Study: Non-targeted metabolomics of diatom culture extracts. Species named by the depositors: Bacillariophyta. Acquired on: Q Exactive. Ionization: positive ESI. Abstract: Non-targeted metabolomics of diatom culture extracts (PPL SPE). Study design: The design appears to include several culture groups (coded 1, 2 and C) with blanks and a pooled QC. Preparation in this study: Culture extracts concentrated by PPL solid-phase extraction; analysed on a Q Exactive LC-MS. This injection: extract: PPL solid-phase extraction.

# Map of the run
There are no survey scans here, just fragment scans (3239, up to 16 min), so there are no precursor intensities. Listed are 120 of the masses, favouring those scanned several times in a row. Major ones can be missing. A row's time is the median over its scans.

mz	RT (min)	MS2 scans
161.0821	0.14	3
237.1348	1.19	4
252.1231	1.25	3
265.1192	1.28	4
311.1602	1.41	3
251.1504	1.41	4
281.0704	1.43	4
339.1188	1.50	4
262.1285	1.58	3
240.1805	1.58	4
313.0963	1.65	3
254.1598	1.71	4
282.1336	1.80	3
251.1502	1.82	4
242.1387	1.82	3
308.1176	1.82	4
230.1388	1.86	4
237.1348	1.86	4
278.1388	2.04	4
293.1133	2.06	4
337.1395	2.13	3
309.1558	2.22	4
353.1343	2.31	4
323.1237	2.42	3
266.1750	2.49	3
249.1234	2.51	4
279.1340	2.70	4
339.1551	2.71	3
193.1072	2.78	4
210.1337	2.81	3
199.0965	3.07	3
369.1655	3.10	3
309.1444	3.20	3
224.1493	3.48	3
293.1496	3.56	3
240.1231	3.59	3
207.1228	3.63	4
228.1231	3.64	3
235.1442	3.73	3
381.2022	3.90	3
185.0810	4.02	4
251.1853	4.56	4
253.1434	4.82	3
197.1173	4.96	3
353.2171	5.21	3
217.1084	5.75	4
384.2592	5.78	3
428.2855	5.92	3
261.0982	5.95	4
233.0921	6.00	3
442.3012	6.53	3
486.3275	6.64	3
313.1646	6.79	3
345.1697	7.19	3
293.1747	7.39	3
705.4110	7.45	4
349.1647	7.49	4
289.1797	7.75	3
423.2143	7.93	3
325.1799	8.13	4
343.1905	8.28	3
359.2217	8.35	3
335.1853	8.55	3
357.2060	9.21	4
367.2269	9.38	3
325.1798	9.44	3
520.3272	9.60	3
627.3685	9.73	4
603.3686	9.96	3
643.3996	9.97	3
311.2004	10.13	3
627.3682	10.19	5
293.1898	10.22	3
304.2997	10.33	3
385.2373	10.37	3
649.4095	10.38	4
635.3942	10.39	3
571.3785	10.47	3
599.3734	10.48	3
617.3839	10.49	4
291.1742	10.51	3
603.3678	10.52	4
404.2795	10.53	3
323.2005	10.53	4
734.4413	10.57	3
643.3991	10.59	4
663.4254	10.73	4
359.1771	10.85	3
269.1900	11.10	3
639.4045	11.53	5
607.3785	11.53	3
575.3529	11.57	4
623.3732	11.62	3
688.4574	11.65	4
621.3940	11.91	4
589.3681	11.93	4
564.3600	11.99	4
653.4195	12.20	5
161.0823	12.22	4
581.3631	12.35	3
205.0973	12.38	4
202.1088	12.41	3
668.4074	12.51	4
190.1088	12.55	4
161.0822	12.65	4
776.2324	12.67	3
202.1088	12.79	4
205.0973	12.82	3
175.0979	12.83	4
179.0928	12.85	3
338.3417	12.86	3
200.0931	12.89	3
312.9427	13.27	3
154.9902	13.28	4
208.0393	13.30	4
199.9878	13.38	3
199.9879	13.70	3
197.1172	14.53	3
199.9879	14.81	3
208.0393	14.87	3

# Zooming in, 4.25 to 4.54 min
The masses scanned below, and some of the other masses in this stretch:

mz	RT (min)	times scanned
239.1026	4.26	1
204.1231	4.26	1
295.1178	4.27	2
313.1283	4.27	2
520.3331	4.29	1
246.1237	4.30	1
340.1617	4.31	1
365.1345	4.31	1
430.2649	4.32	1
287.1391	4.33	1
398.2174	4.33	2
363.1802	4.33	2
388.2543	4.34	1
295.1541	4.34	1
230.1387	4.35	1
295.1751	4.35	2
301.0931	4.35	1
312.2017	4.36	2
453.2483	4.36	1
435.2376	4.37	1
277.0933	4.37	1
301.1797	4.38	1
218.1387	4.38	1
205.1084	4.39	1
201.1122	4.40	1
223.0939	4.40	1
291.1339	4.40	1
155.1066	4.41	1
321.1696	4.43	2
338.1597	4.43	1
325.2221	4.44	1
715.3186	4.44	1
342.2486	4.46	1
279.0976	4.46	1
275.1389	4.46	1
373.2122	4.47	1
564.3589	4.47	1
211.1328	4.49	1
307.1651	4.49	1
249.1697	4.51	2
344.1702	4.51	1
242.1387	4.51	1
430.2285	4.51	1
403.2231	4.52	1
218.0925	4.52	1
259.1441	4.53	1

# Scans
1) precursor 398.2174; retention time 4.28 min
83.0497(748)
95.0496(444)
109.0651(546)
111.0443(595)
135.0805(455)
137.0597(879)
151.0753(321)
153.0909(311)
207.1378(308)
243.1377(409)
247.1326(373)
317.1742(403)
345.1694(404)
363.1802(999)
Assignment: Likely formula C20H28O7 ([M+NH4]+, ion C20H32NO7+).
Assigned peaks:
- 83.0497 C5H7O+
- 95.0496 C6H7O+
- 109.0651 C7H9O+
- 111.0443 C6H7O2+
- 137.0597 C8H9O2+
- 151.0753 C9H11O2+
- 153.0909 C9H13O2+
- 207.1378 C13H19O2+
- 247.1326 C15H19O3+
- 317.1742 C19H25O4+
- 345.1694 C20H25O5+
- 363.1802 C20H27O6+

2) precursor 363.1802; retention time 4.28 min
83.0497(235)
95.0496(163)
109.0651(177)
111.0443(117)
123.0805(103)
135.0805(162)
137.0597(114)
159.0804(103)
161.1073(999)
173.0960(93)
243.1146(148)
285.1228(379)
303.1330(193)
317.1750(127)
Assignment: Likely formula C20H26O6 ([M+H]+, ion C20H27O6+).

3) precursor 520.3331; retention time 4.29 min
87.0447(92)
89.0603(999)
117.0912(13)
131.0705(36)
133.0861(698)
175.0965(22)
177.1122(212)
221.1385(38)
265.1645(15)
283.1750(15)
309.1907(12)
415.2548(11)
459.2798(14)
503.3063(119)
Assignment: undecaethylene glycol, C22H46O12, [M+NH4]+, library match (level 2). SMILES OCCOCCOCCOCCOCCOCCOCCOCCOCCOCCOCCO. (Organic oxygen compounds > Organooxygen compounds).
Assigned peaks:
- 87.0447 C4H7O2+
- 89.0603 C4H9O2+ from *CCOCCO
- 131.0705 C6H11O3+
- 175.0965 C8H15O4+
- 177.1122 C8H17O4+ from *CCOCCOCCOCCO
- 221.1385 C10H21O5+ from *CCOCCOCCOCCOCCO
- 503.3063 C22H47O12+

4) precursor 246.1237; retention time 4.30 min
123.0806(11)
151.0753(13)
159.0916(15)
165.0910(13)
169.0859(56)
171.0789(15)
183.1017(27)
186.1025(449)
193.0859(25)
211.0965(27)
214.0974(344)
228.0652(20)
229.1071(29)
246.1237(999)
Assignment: Likely formula C13H15N3O2 ([M+H]+, ion C13H16N3O2+).
Assigned peaks:
- 186.1025 C11H12N3+
- 214.0974 C12H12N3O+
- 246.1237 C13H16N3O2+ precursor

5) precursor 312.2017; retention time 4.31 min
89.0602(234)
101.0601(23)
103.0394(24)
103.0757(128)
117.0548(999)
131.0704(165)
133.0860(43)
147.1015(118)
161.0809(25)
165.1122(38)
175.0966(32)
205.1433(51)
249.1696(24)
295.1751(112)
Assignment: Likely formula C13H26O7 ([M+NH4]+, ion C13H30NO7+). Class: Carboxylic acids and derivatives.
Chance of each structure for C13H26O7 [M+NH4]+:
- 0.13 COCCOCCOCCOCCOCCC(=O)OC
- 0.03 CCOC(=O)COCCOCCOCCOCCOC
- 0.84 other
Assigned peaks:
- 89.0602 C4H9O2+
- 103.0757 C5H11O2+
- 117.0548 C5H9O3+
- 131.0704 C6H11O3+
- 147.1015 C7H15O3+
- 205.1433 C10H21O4+
- 295.1751 C13H27O7+

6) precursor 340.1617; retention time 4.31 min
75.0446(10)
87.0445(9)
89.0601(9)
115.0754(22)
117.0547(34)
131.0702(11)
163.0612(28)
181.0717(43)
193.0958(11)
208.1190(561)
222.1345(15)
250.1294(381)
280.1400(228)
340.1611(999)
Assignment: Mass differences fit C2H4O2 to 280.1400, C5H8O4 to 208.1190. Fragments with one fitting formula: 117.0547 C5H9O3+. No confident formula. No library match.

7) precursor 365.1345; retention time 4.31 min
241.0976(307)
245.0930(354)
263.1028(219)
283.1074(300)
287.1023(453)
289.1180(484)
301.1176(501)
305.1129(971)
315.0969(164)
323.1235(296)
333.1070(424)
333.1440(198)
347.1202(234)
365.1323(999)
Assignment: Likely formula C17H20N2O7 ([M+H]+, ion C17H21N2O7+). This scan alone may not settle the call.
Assigned peaks:
- 241.0976 C14H13N2O2+
- 245.0930 C13H13N2O3+
- 263.1028 C13H15N2O4+
- 283.1074 C16H15N2O3+
- 287.1023 C15H15N2O4+
- 289.1180 C15H17N2O4+
- 301.1176 C16H17N2O4+
- 305.1129 C15H17N2O5+
- 315.0969 C16H15N2O5+
- 323.1235 C15H19N2O6+
- 365.1323 C17H21N2O7+ precursor

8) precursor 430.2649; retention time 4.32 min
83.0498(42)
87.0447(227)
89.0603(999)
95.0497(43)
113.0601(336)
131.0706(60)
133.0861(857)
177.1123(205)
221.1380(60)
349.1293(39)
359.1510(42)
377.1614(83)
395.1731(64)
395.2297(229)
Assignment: Likely formula C18H36O10 ([M+NH4]+, ion C18H40NO10+).
Chance of each structure for C18H36O10 [M+NH4]+:
- 0.22 COC(=O)CCOCCOCCOCCOCCOCCOCCOCCO
- 0.03 O=C(O)CCCOCCOCCOCCOCCOCCOCCOCCO (in silico)
- 0.75 other
Assigned peaks:
- 83.0498 C5H7O+
- 87.0447 C4H7O2+
- 89.0603 C4H9O2+
- 95.0497 C6H7O+
- 113.0601 C6H9O2+
- 131.0706 C6H11O3+
- 177.1123 C8H17O4+
- 221.1380 C10H21O5+

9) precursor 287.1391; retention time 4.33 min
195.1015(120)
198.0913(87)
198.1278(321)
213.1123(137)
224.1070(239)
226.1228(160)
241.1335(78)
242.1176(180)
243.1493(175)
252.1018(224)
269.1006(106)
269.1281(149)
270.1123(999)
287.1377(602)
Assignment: Likely formula C16H18N2O3 ([M+H]+, ion C16H19N2O3+).
Assigned peaks:
- 195.1015 C11H15O3+
- 198.0913 C13H12NO+
- 198.1278 C14H16N+
- 224.1070 C15H14NO+
- 226.1228 C15H16NO+
- 241.1335 C15H17N2O+
- 242.1176 C15H16NO2+
- 243.1493 C15H19N2O+
- 252.1018 C16H14NO2+
- 269.1281 C16H17N2O2+
- 270.1123 C16H16NO3+
- 287.1377 C16H19N2O3+ precursor

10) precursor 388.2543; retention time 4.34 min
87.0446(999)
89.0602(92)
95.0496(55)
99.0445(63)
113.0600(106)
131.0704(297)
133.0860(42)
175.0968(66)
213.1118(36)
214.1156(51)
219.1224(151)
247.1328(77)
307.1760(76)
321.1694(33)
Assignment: [M+NH4]+ of C16H34O9; best candidate, uncertain: Octaethylene glycol, OCCOCCOCCOCCOCCOCCOCCOCCO. Class: Organooxygen compounds.
Chance of each structure for C16H34O9 [M+NH4]+:
- 0.64 Octaethylene glycol, OCCOCCOCCOCCOCCOCCOCCOCCO
- 0.36 other
Assigned peaks:
- 87.0446 C4H7O2+
- 89.0602 C4H9O2+
- 95.0496 C6H7O+
- 99.0445 C5H7O2+
- 113.0600 C6H9O2+
- 131.0704 C6H11O3+
- 175.0968 C8H15O4+
- 307.1760 C14H27O7+

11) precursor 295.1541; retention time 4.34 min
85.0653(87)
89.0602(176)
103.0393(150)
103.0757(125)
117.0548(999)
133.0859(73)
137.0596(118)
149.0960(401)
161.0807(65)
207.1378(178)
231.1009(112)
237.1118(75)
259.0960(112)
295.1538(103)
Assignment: Likely formula C16H22O5 ([M+H]+, ion C16H23O5+).
Assigned peaks:
- 85.0653 C5H9O+
- 89.0602 C4H9O2+
- 103.0393 C4H7O3+
- 103.0757 C5H11O2+
- 117.0548 C5H9O3+
- 137.0596 C8H9O2+
- 161.0807 C7H13O4+
- 207.1378 C13H19O2+
- 231.1009 C14H15O3+
- 237.1118 C13H17O4+
- 295.1538 C16H23O5+ precursor

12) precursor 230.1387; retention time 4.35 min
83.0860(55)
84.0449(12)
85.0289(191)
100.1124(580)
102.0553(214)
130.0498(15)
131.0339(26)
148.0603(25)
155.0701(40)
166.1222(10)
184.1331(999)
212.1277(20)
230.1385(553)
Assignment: [M+H]+ of C11H19NO4; best candidate, uncertain: 2-(cyclohexylamino)pentanedioic acid, O=C(O)CCC(NC1CCCCC1)C(=O)O.
Chance of each structure for C11H19NO4 [M+H]+:
- 0.61 2-(cyclohexylamino)pentanedioic acid, O=C(O)CCC(NC1CCCCC1)C(=O)O
- 0.39 other
Assigned peaks:
- 83.0860 C6H11+
- 85.0289 C4H5O2+
- 100.1124 C6H14N+
- 102.0553 C4H8NO2+
- 184.1331 C10H18NO2+
- 230.1385 C11H20NO4+ precursor

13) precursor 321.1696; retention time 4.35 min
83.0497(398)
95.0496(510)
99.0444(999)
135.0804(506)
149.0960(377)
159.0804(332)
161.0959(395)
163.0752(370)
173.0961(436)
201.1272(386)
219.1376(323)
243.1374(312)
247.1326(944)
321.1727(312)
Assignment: Likely formula C18H24O5 ([M+H]+, ion C18H25O5+).
Assigned peaks:
- 83.0497 C5H7O+
- 95.0496 C6H7O+
- 99.0444 C5H7O2+
- 159.0804 C11H11O+
- 161.0959 C11H13O+
- 163.0752 C10H11O2+
- 173.0961 C12H13O+
- 201.1272 C14H17O+
- 219.1376 C14H19O2+
- 243.1374 C16H19O2+
- 247.1326 C15H19O3+
- 321.1727 C18H25O5+ precursor

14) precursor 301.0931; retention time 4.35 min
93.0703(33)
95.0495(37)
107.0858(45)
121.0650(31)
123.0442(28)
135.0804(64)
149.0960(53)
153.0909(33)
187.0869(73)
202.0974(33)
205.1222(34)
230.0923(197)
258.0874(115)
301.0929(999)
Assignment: Ion formula probably C14H13N4O4+.
Assigned peaks:
- 93.0703 C7H9+
- 95.0495 C6H7O+
- 121.0650 C8H9O+
- 123.0442 C7H7O2+
- 187.0869 C11H11N2O+
- 202.0974 C11H12N3O+
- 230.0923 C12H12N3O2+
- 258.0874 C13H12N3O3+
- 301.0929 C14H13N4O4+ precursor

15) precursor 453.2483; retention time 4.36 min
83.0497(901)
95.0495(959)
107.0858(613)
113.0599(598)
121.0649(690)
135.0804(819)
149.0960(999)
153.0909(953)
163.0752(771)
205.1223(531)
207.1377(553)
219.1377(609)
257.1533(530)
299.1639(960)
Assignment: Ion formula probably C24H37O8+.
Assigned peaks:
- 83.0497 C5H7O+
- 95.0495 C6H7O+
- 107.0858 C8H11+
- 113.0599 C6H9O2+
- 121.0649 C8H9O+
- 153.0909 C9H13O2+
- 163.0752 C10H11O2+
- 205.1223 C13H17O2+
- 207.1377 C13H19O2+
- 219.1377 C14H19O2+
- 257.1533 C17H21O2+

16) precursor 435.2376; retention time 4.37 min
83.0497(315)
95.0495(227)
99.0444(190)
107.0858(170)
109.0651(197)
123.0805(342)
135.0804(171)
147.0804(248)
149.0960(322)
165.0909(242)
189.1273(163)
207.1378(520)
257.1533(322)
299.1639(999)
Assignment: Ion formula probably C24H35O7+.
Assigned peaks:
- 83.0497 C5H7O+
- 95.0495 C6H7O+
- 99.0444 C5H7O2+
- 107.0858 C8H11+
- 109.0651 C7H9O+
- 147.0804 C10H11O+
- 165.0909 C10H13O2+
- 189.1273 C13H17O+
- 207.1378 C13H19O2+
- 257.1533 C17H21O2+
- 299.1639 C19H23O3+

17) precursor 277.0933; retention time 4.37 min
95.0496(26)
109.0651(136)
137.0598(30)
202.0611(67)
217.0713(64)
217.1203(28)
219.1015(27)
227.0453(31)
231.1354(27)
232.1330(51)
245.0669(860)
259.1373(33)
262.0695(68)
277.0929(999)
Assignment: Likely formula C12H12N4O4 ([M+H]+, ion C12H13N4O4+).
Assigned peaks:
- 109.0651 C7H9O+
- 202.0611 C10H8N3O2+
- 217.0713 C10H9N4O2+
- 245.0669 C11H9N4O3+
- 277.0929 C12H13N4O4+ precursor

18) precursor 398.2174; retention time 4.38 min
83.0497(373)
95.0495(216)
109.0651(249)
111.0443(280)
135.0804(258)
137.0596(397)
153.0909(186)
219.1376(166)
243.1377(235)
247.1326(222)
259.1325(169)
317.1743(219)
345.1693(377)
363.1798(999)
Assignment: Likely formula C20H28O7 ([M+NH4]+, ion C20H32NO7+).
Assigned peaks:
- 83.0497 C5H7O+
- 95.0495 C6H7O+
- 109.0651 C7H9O+
- 111.0443 C6H7O2+
- 137.0596 C8H9O2+
- 153.0909 C9H13O2+
- 219.1376 C14H19O2+
- 247.1326 C15H19O3+
- 317.1743 C19H25O4+
- 345.1693 C20H25O5+
- 363.1798 C20H27O6+

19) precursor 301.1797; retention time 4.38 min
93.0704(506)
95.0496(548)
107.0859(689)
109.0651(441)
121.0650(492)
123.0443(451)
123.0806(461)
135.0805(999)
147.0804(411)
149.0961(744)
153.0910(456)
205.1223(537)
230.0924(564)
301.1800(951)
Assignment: Ion formula C19H25O3+; adduct and structure open.
Assigned peaks:
- 93.0704 C7H9+
- 95.0496 C6H7O+
- 107.0859 C8H11+
- 109.0651 C7H9O+
- 121.0650 C8H9O+
- 123.0443 C7H7O2+
- 147.0804 C10H11O+
- 153.0910 C9H13O2+
- 205.1223 C13H17O2+
- 301.1800 C19H25O3+ precursor

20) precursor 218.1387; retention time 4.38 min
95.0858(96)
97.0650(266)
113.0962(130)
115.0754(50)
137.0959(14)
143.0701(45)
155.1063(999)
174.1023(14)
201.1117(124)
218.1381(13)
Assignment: Ion formula C10H20NO4+; adduct and structure open.
Assigned peaks:
- 95.0858 C7H11+
- 97.0650 C6H9O+
- 113.0962 C7H13O+
- 115.0754 C6H11O2+
- 143.0701 C7H11O3+
- 155.1063 C9H15O2+
- 201.1117 C10H17O4+
- 218.1381 C10H20NO4+ precursor

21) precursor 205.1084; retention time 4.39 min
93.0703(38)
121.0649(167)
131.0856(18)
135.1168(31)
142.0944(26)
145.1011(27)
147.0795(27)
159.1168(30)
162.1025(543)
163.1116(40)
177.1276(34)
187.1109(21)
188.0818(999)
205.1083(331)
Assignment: Ion formula C10H13N4O+; adduct and structure open.
Assigned peaks:
- 121.0649 C8H9O+
- 162.1025 C9H12N3+
- 188.0818 C10H10N3O+
- 205.1083 C10H13N4O+ precursor

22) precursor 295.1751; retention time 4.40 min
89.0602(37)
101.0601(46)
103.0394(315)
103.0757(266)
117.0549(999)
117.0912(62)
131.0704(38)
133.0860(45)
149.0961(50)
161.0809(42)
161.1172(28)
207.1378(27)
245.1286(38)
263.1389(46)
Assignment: Appears at about the same time as scan 5, and the two masses fit one molecule, C13H26O7, as [M+NH4]+ there and [M+H]+ here. That would make the ion C13H27O7+.
Assigned peaks:
- 101.0601 C5H9O2+
- 103.0394 C4H7O3+
- 103.0757 C5H11O2+
- 117.0549 C5H9O3+
- 117.0912 C6H13O2+
- 161.0809 C7H13O4+

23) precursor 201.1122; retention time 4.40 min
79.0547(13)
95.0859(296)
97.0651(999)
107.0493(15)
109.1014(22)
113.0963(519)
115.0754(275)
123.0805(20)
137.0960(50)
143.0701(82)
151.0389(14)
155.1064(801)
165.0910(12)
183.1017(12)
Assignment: Likely formula C10H16O4 ([M+H]+, ion C10H17O4+).
Assigned peaks:
- 95.0859 C7H11+
- 97.0651 C6H9O+
- 113.0963 C7H13O+
- 115.0754 C6H11O2+
- 137.0960 C9H13O+
- 143.0701 C7H11O3+
- 155.1064 C9H15O2+

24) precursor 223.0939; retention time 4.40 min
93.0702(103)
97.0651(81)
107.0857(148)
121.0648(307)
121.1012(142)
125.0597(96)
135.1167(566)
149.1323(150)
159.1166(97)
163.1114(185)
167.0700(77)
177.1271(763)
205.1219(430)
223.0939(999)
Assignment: Comes out with scan 23, and together they fit one molecule, C10H16O4, as [M+H]+ there and [M+Na]+ here. The ion is then C10H16NaO4+.

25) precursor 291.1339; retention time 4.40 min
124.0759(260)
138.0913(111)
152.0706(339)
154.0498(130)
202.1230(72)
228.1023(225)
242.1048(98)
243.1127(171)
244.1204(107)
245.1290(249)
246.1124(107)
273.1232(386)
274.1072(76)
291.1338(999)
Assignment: Likely formula C15H18N2O4 ([M+H]+, ion C15H19N2O4+).
Assigned peaks:
- 124.0759 C7H10NO+
- 138.0913 C8H12NO+
- 152.0706 C8H10NO2+
- 154.0498 C7H8NO3+
- 202.1230 C13H16NO+
- 228.1023 C14H14NO2+
- 242.1048 C14H14N2O2+•
- 243.1127 C14H15N2O2+
- 244.1204 C14H16N2O2+•
- 245.1290 C14H17N2O2+
- 246.1124 C14H16NO3+
- 273.1232 C15H17N2O3+
- 274.1072 C15H16NO4+
- 291.1338 C15H19N2O4+ precursor

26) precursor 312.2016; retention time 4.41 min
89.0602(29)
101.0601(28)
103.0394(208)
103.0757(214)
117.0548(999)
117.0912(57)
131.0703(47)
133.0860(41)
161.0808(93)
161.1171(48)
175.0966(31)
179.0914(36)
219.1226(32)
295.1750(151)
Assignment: Likely formula C13H26O7 ([M+NH4]+, ion C13H30NO7+). Class: Carboxylic acids and derivatives.
Chance of each structure for C13H26O7 [M+NH4]+:
- 0.23 CCOCCOCCOCCOCCOCC(=O)OC
- 0.06 CCOC(=O)COCCOCCOCCOCCOC
- 0.71 other
Assigned peaks:
- 103.0394 C4H7O3+
- 103.0757 C5H11O2+
- 117.0548 C5H9O3+
- 117.0912 C6H13O2+
- 131.0703 C6H11O3+
- 161.0808 C7H13O4+
- 161.1171 C8H17O3+
- 295.1750 C13H27O7+

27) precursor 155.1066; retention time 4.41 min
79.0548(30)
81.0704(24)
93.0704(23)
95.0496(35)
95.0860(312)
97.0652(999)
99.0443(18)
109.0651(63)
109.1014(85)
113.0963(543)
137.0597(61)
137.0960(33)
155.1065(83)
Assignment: Ion formula C9H15O2+; adduct and structure open.
Assigned peaks:
- 95.0860 C7H11+
- 97.0652 C6H9O+
- 109.0651 C7H9O+
- 109.1014 C8H13+
- 113.0963 C7H13O+
- 155.1065 C9H15O2+ precursor

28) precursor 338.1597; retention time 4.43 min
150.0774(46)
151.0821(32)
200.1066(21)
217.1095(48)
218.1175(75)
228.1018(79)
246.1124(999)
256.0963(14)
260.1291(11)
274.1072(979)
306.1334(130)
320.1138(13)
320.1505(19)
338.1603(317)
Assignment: Likely formula C17H23NO6 ([M+H]+, ion C17H24NO6+).
Assigned peaks:
- 218.1175 C13H16NO2+
- 228.1018 C14H14NO2+
- 246.1124 C14H16NO3+
- 274.1072 C15H16NO4+
- 306.1334 C16H20NO5+
- 338.1603 C17H24NO6+ precursor

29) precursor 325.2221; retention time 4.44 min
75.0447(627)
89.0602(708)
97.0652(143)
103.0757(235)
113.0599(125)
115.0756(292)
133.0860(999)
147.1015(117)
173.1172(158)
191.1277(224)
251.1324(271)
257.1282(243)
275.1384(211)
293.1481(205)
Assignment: Likely formula C15H32O7 ([M+H]+, ion C15H33O7+).
Assigned peaks:
- 75.0447 C3H7O2+
- 89.0602 C4H9O2+
- 97.0652 C6H9O+
- 103.0757 C5H11O2+
- 113.0599 C6H9O2+
- 115.0756 C6H11O2+
- 147.1015 C7H15O3+
- 173.1172 C9H17O3+
- 191.1277 C9H19O4+

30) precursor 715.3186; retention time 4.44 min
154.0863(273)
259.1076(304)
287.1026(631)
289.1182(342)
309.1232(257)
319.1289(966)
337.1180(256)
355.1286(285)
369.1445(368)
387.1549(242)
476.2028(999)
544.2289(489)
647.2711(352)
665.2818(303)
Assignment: Fragments with one fitting formula: 154.0863 C8H12NO2+. Candidate ion formulas, none certain: C35H47N4O12+, score 0.40. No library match.

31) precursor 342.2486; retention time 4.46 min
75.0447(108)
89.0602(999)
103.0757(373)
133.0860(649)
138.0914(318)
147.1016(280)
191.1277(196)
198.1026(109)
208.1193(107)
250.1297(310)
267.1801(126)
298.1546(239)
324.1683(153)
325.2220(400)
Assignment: Elutes with scan 29, and the two masses fit one molecule, C15H32O7, as [M+H]+ there and [M+NH4]+ here. So this ion is probably C15H36NO7+.
Assigned peaks:
- 75.0447 C3H7O2+
- 89.0602 C4H9O2+
- 103.0757 C5H11O2+
- 147.1016 C7H15O3+
- 267.1801 C12H27O6+
- 325.2220 C15H33O7+

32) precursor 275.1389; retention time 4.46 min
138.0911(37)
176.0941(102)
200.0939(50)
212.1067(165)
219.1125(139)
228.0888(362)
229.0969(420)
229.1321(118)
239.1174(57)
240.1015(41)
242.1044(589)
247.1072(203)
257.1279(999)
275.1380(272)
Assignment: Ion formula C15H19N2O3+; adduct and structure open.
Assigned peaks:
- 176.0941 C10H12N2O+•
- 212.1067 C14H14NO+
- 219.1125 C12H15N2O2+
- 228.0888 C13H12N2O2+•
- 229.0969 C13H13N2O2+
- 239.1174 C15H15N2O+
- 240.1015 C15H14NO2+
- 242.1044 C14H14N2O2+•
- 247.1072 C13H15N2O3+
- 257.1279 C15H17N2O2+
- 275.1380 C15H19N2O3+ precursor

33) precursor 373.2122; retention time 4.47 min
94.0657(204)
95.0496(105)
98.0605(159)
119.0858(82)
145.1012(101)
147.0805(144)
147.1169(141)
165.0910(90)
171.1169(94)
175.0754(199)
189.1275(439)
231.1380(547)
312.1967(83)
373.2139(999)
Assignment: Fragments with one fitting formula: 171.1169 C13H15+, 165.0910 C10H13O2+, 147.1169 C11H15+, 119.0858 C9H11+, 98.0605 C5H8NO+, 95.0496 C6H7O+. No confident formula. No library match.

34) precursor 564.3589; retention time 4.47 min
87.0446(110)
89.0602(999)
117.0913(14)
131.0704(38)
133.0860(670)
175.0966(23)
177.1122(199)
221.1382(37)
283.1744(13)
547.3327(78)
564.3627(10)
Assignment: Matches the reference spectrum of dodecaethylene glycol. Formula C24H50O13, ion [M+NH4]+, structure OCCOCCOCCOCCOCCOCCOCCOCCOCCOCCOCCOCCO.
Assigned peaks:
- 87.0446 C4H7O2+
- 89.0602 C4H9O2+ from *CCOCCO
- 117.0913 C6H13O2+
- 131.0704 C6H11O3+
- 175.0966 C8H15O4+
- 177.1122 C8H17O4+ from *CCOCCOCCOCCO
- 221.1382 C10H21O5+ from *CCOCCOCCOCCOCCO
- 547.3327 C24H51O13+
- 564.3627 C24H54NO13+ precursor

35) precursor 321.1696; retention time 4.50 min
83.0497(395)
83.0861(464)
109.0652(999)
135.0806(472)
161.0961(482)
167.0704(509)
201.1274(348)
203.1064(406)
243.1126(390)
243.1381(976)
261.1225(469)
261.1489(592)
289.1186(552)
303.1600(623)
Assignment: Likely formula C18H24O5 ([M+H]+, ion C18H25O5+).
Assigned peaks:
- 83.0497 C5H7O+
- 83.0861 C6H11+
- 109.0652 C7H9O+
- 161.0961 C11H13O+
- 167.0704 C9H11O3+
- 201.1274 C14H17O+
- 203.1064 C13H15O2+
- 243.1381 C16H19O2+
- 261.1489 C16H21O3+
- 303.1600 C18H23O4+

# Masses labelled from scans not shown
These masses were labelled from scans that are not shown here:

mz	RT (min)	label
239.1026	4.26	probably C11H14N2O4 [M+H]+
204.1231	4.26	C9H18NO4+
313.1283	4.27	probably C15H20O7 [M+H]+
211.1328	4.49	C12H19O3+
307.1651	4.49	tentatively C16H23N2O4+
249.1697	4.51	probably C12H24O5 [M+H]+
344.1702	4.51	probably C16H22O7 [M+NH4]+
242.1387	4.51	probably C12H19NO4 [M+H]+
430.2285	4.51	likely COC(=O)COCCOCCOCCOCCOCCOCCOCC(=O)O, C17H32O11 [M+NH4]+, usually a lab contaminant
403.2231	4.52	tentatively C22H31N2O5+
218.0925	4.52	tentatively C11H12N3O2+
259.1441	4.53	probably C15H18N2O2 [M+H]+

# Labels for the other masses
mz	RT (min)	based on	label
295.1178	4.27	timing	probably [M+H-H2O]+ of the molecule that gives 313.1283 (C15H20O7)
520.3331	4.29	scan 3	putatively undecaethylene glycol, C22H46O12 [M+NH4]+, usually a lab contaminant
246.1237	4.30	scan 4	probably C13H15N3O2 [M+H]+
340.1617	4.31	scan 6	unknown
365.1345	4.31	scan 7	probably C17H20N2O7 [M+H]+
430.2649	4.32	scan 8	probably C18H36O10 [M+NH4]+
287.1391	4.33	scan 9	probably C16H18N2O3 [M+H]+
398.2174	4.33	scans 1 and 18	probably C20H28O7 [M+NH4]+
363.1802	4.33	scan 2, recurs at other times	probably C20H26O6 [M+H]+ (perhaps background, or a peak's tail)
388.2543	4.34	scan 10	tentatively Octaethylene glycol, C16H34O9 [M+NH4]+, usually a lab contaminant
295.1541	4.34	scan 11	probably C16H22O5 [M+H]+
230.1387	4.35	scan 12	tentatively 2-(cyclohexylamino)pentanedioic acid, C11H19NO4 [M+H]+
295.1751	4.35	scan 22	probably C13H26O7 [M+H]+
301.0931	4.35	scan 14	tentatively C14H13N4O4+
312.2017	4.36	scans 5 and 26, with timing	probably [M+NH4]+ of the molecule that gives 295.1751 (C13H26O7)
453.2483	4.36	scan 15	tentatively C24H37O8+
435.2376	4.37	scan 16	tentatively C24H35O7+
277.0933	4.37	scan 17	probably C12H12N4O4 [M+H]+
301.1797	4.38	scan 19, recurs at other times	C19H25O3+ (perhaps background, or a peak's tail)
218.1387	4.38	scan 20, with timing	probably [M+NH4]+ of the molecule that gives 201.1122 (C10H16O4)
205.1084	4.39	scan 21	C10H13N4O+
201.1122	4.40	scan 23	probably C10H16O4 [M+H]+
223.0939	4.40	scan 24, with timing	probably [M+Na]+ of the molecule that gives 201.1122 (C10H16O4)
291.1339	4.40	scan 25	probably C15H18N2O4 [M+H]+
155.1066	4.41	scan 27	C9H15O2+
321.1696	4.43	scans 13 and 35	probably C18H24O5 [M+H]+
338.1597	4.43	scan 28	probably C17H23NO6 [M+H]+
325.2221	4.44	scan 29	probably C15H32O7 [M+H]+
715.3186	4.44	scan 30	unknown
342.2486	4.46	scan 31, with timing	probably [M+NH4]+ of the molecule that gives 325.2221 (C15H32O7)
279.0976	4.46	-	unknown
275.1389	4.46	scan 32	C15H19N2O3+
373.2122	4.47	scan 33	unknown
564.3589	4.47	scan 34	putatively dodecaethylene glycol, C24H50O13 [M+NH4]+, usually a lab contaminant

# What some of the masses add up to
- At 4.27 min, 2 masses probably come from one molecule, C15H20O7: 313.1283 [M+H]+ and 295.1178 [M+H-H2O]+.
- At 4.35 min, 2 masses probably come from one molecule, C13H26O7: 295.1751 [M+H]+ and 312.2017 [M+NH4]+.
- At 4.40 min, 3 masses probably come from one molecule, C10H16O4: 201.1122 [M+H]+, 223.0939 [M+Na]+ and 218.1387 [M+NH4]+.
- At 4.44 min, 2 masses probably come from one molecule, C15H32O7: 325.2221 [M+H]+ and 342.2486 [M+NH4]+.